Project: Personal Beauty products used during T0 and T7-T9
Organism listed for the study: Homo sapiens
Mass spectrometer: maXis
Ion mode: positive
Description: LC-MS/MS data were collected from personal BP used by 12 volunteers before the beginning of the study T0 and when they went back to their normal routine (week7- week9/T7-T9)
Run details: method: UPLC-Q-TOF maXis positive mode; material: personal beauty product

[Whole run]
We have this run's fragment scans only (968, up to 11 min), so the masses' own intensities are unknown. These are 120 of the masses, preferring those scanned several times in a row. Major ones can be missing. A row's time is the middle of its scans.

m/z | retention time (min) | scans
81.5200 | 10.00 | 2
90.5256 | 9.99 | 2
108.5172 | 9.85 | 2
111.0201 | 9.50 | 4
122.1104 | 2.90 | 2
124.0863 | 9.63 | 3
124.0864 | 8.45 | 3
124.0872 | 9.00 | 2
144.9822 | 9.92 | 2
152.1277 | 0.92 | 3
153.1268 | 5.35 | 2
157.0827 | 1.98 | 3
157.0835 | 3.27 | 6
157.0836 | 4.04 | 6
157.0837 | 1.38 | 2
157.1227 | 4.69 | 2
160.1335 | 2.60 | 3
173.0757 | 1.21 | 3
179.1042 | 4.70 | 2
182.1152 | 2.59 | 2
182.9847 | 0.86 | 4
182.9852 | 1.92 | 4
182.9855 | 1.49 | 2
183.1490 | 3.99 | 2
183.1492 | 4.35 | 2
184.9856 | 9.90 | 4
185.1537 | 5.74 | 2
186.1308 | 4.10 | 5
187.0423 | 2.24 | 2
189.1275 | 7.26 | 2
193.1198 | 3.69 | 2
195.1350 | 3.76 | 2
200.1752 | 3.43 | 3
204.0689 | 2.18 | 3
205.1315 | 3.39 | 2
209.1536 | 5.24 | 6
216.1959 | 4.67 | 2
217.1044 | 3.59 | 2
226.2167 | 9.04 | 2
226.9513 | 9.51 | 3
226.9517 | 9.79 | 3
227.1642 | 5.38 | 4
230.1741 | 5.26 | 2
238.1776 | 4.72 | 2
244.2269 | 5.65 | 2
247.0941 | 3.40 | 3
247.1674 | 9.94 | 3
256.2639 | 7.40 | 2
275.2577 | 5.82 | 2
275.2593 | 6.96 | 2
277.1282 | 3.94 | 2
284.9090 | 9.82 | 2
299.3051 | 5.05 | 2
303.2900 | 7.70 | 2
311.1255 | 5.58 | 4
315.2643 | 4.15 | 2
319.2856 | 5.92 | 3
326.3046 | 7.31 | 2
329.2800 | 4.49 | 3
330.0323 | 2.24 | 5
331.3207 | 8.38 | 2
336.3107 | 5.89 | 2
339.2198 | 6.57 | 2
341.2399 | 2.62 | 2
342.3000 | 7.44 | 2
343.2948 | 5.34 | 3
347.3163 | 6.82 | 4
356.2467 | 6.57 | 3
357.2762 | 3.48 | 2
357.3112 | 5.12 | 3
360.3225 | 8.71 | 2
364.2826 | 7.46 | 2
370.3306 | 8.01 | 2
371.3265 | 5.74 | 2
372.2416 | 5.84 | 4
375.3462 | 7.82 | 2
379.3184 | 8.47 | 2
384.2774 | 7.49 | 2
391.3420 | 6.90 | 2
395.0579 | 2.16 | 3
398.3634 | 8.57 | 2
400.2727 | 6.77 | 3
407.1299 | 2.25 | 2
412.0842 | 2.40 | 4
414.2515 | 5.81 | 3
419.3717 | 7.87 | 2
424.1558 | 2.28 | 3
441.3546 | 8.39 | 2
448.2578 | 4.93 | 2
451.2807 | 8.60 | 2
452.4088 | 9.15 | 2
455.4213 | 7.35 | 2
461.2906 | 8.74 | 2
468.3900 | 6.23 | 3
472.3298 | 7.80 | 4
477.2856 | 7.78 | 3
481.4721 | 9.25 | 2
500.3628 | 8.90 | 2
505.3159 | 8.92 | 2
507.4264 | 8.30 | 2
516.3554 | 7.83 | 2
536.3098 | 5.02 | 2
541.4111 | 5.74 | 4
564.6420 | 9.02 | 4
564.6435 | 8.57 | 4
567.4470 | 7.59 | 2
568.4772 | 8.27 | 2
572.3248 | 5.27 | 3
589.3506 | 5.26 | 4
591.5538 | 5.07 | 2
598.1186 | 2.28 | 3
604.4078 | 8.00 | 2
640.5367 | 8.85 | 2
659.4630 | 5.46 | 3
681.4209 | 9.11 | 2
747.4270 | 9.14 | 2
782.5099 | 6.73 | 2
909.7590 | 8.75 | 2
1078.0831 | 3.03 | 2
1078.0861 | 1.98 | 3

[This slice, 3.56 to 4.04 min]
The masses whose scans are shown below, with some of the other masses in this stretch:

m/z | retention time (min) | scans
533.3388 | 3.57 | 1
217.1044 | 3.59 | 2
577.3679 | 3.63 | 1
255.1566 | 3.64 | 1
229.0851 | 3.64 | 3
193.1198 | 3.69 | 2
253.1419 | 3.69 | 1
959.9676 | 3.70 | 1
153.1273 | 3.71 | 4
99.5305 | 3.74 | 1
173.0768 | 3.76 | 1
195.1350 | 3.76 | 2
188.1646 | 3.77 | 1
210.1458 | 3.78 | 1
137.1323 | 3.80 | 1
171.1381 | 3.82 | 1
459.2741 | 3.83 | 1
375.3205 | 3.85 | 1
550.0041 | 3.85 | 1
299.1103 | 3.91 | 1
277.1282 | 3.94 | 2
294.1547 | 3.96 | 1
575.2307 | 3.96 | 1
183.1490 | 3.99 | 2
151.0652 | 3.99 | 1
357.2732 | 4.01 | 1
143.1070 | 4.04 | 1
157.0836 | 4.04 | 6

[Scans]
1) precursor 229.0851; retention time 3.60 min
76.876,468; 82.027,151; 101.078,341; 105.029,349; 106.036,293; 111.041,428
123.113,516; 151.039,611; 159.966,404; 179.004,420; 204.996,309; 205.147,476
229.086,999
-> Composition C14H13O3+; not identified further. This scan alone may not settle the call. Much of the strong signal is not assigned to this ion.

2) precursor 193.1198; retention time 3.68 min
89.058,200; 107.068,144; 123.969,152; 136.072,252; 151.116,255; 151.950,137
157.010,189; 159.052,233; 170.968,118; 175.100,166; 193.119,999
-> Tentative composition C10H18NaO2+. This ion alone may not settle the call. Much of the strong signal is not assigned to this ion.

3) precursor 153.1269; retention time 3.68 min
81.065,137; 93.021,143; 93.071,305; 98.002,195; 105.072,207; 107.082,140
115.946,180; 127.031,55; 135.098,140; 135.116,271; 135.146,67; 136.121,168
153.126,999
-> Ion C10H17O+, likely [M+H]+ of C10H16O; structure open.

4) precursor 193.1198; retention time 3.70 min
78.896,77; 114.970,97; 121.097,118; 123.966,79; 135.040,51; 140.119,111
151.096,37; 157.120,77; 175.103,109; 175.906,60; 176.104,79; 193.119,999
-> Composition C10H18NaO2+; not identified further. This ion alone may not settle the call.

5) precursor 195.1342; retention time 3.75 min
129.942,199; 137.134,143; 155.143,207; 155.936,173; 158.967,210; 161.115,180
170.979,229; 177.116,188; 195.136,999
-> Composition C10H20NaO2+; not identified further. This ion alone may not settle the call.

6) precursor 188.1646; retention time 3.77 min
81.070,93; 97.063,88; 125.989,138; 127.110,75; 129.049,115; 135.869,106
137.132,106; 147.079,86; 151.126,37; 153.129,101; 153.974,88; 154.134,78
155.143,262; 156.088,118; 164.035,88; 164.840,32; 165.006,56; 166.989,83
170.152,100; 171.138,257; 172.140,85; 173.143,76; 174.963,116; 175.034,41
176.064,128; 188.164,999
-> Composition C10H22NO2+; not identified further.

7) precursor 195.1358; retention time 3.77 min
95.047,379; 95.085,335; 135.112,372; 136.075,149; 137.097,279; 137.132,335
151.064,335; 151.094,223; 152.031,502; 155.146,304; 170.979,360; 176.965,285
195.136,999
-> Composition C10H20NaO2+; not identified further. This ion alone may not settle the call.

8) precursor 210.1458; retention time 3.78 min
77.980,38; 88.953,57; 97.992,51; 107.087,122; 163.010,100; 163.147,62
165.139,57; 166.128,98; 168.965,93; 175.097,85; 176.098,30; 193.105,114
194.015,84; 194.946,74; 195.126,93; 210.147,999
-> Composition C10H21NNaO2+; not identified further. This ion alone may not settle the call.

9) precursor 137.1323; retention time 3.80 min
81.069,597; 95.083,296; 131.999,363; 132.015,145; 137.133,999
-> Composition C10H17+; not identified further.

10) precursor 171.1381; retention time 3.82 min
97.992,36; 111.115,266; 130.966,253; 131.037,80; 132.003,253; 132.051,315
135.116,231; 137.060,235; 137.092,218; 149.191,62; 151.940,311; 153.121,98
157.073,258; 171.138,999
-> Ion C10H19O2+, likely [M+H]+ of C10H18O2; structure open.

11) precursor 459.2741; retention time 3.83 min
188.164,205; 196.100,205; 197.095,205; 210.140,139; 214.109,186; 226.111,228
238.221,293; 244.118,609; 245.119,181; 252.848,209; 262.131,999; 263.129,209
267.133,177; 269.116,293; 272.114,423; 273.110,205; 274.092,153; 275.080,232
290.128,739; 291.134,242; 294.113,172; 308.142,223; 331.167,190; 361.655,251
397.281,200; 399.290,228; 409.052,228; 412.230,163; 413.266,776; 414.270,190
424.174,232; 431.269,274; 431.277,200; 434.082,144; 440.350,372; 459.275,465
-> Losses from the precursor: CO to 431.277, CH2O2 to 413.266. No confident formula. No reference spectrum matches.

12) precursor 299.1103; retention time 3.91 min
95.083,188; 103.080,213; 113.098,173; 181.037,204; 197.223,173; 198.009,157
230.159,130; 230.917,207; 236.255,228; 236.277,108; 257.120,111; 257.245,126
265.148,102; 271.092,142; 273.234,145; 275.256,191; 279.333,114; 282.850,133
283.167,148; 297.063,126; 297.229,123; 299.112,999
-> Composition C12H20NaO7+; not identified further. This scan alone may not settle the call. Much of the strong signal is not assigned to this ion.

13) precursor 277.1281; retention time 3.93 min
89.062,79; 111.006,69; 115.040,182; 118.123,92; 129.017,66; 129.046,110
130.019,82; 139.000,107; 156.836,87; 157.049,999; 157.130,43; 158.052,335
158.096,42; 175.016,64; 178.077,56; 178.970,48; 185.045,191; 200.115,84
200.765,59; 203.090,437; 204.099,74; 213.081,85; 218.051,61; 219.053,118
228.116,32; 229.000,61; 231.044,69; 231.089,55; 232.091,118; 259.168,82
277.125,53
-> Tentatively Triethyl citrate, CCOC(=O)CC(O)(CC(=O)OCC)C(=O)OCC (C12H20O7, [M+H]+). Likely class: Carboxylic acids and derivatives.
Peaks:
277.125 = precursor
203.090 = C9H15O5+ (loss of C3H6O2)
157.049 = C7H9O4+ (loss of C5H12O3)
129.017 = C5H5O4+ (loss of C7H16O3)
115.040 = C5H7O3+ (loss of C7H14O4)
Ranked candidates for C12H20O7 [M+H]+:
Triethyl citrate, CCOC(=O)CC(O)(CC(=O)OCC)C(=O)OCC, p=0.62
other, p=0.38

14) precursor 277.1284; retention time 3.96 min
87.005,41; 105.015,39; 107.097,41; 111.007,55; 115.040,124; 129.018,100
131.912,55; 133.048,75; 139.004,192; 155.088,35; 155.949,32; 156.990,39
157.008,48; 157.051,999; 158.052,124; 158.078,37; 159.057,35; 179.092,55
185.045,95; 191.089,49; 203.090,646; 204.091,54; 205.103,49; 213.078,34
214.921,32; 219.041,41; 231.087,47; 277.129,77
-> Tentatively Triethyl citrate, CCOC(=O)CC(O)(CC(=O)OCC)C(=O)OCC (C12H20O7, [M+H]+). This scan alone may not settle the call.
Peaks:
277.129 = precursor
231.087 = C10H15O6+ (loss of C2H6O)
203.090 = C9H15O5+ (loss of C3H6O2)
179.092 = C7H15O5+ (loss of C5H6O2)
157.051 = C7H9O4+ (loss of C5H12O3)
133.048 = C5H9O4+ (loss of C7H12O3)
129.018 = C5H5O4+ (loss of C7H16O3)
111.007 = C5H3O3+
Ranked candidates for C12H20O7 [M+H]+:
Triethyl citrate, CCOC(=O)CC(O)(CC(=O)OCC)C(=O)OCC, p=0.58
other, p=0.42

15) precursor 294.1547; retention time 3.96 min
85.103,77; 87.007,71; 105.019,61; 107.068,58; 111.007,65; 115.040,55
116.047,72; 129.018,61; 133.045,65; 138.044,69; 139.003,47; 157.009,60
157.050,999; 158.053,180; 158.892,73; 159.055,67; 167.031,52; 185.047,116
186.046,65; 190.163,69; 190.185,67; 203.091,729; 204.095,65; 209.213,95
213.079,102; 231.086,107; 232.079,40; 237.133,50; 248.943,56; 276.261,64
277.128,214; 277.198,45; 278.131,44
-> Appears at about the same time as scan 13, and the two masses fit one molecule, C12H20O7, as [M+H]+ there and [M+NH4]+ here. [M+NH4]+ of C12H20O7; a weak lead is Triethyl citrate, CCOC(=O)CC(O)(CC(=O)OCC)C(=O)OCC or something close to it. This ion alone may not settle the call.
Peaks:
277.128 = C12H21O7+ (loss of NH3)
237.133 = C10H21O6+ (loss of C2H3NO)
231.086 = C10H15O6+
203.091 = C9H15O5+ (loss of C3H9NO2)
157.050 = C7H9O4+
129.018 = C5H5O4+
115.040 = C5H7O3+ (loss of C7H17NO4)
111.007 = C5H3O3+
105.019 = C3H5O4+ (loss of C9H19NO3)
87.007 = C3H3O3+

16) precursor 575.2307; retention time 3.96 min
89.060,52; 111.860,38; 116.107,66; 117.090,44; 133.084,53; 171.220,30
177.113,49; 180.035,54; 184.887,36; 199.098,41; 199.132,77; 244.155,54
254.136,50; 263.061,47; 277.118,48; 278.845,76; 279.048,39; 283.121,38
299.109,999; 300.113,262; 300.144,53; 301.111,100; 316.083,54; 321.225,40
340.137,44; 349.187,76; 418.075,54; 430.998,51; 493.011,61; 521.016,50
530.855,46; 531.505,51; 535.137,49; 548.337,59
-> Appears at about the same time as scan 13, and together they fit one molecule, C12H20O7, as [M+H]+ there and [2M+Na]+ here. Tentatively Triethyl citrate, CCOC(=O)CC(O)(CC(=O)OCC)C(=O)OCC (C12H20O7, [2M+Na]+). This ion alone may not settle the call.
Peaks:
349.187 = C16H29O8+
301.111 = C10H21O10+
263.061 = C6H15O11+
177.113 = C8H17O4+
117.090 = C6H13O2+
89.060 = C4H9O2+

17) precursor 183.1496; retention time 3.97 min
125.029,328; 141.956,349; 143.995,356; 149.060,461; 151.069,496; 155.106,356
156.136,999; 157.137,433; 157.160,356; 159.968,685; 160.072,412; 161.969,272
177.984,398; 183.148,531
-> Composition C10H19N2O+; not identified further. This scan alone may not settle the call. Much of the strong signal is not assigned to this ion.

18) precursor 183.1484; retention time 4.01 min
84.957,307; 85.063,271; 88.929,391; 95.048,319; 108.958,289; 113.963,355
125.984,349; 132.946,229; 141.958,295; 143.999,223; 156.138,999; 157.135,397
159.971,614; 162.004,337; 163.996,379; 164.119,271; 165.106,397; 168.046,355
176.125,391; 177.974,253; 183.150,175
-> Composition C10H19N2O+; not identified further. This scan alone may not settle the call. Much of the strong signal is not assigned to this ion.

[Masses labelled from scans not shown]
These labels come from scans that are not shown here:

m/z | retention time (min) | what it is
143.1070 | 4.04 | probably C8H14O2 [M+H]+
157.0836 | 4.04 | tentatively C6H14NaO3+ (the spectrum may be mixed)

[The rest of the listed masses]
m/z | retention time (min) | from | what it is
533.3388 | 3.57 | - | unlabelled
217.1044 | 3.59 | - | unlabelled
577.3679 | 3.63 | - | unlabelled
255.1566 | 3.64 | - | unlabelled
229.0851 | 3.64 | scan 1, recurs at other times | probably C14H13O3+ (the spectrum may be mixed) (perhaps background, or a peak's tail)
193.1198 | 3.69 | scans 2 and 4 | tentatively C10H18NaO2+ (the spectrum may be mixed)
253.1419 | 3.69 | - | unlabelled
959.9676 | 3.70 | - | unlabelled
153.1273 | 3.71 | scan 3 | probably C10H16O [M+H]+
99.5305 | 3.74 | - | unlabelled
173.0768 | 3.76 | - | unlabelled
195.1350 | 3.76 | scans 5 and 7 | probably C10H20NaO2+
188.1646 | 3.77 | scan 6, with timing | probably [M+NH4]+ of the molecule that gives 171.1381 (C10H18O2)
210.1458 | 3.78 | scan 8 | probably C10H21NNaO2+
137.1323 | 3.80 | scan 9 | probably C10H17+
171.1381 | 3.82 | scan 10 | probably C10H18O2 [M+H]+
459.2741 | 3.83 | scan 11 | unlabelled
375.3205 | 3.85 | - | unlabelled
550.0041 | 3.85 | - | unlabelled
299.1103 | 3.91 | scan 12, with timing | probably [M+Na]+ of the molecule that gives 277.1282 (tentatively Triethyl citrate), usually a lab contaminant
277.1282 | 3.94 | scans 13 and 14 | tentatively Triethyl citrate, C12H20O7 [M+H]+, usually a lab contaminant
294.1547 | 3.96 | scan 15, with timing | probably [M+NH4]+ of the molecule that gives 277.1282 (tentatively Triethyl citrate), usually a lab contaminant
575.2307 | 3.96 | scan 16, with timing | probably [2M+Na]+ of the molecule that gives 277.1282 (tentatively Triethyl citrate), usually a lab contaminant
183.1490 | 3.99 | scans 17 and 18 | probably C10H19N2O+ (the spectrum may be mixed)
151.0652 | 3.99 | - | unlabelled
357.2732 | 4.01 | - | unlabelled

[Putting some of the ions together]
- At 3.82 min, 2 masses probably come from one molecule, C10H18O2: 171.1381 [M+H]+ and 188.1646 [M+NH4]+.
- At 3.94 min, 4 masses probably come from one molecule, tentatively Triethyl citrate (C12H20O7), usually a lab contaminant: 277.1282 [M+H]+, 299.1103 [M+Na]+, 294.1547 [M+NH4]+ and 575.2307 [2M+Na]+.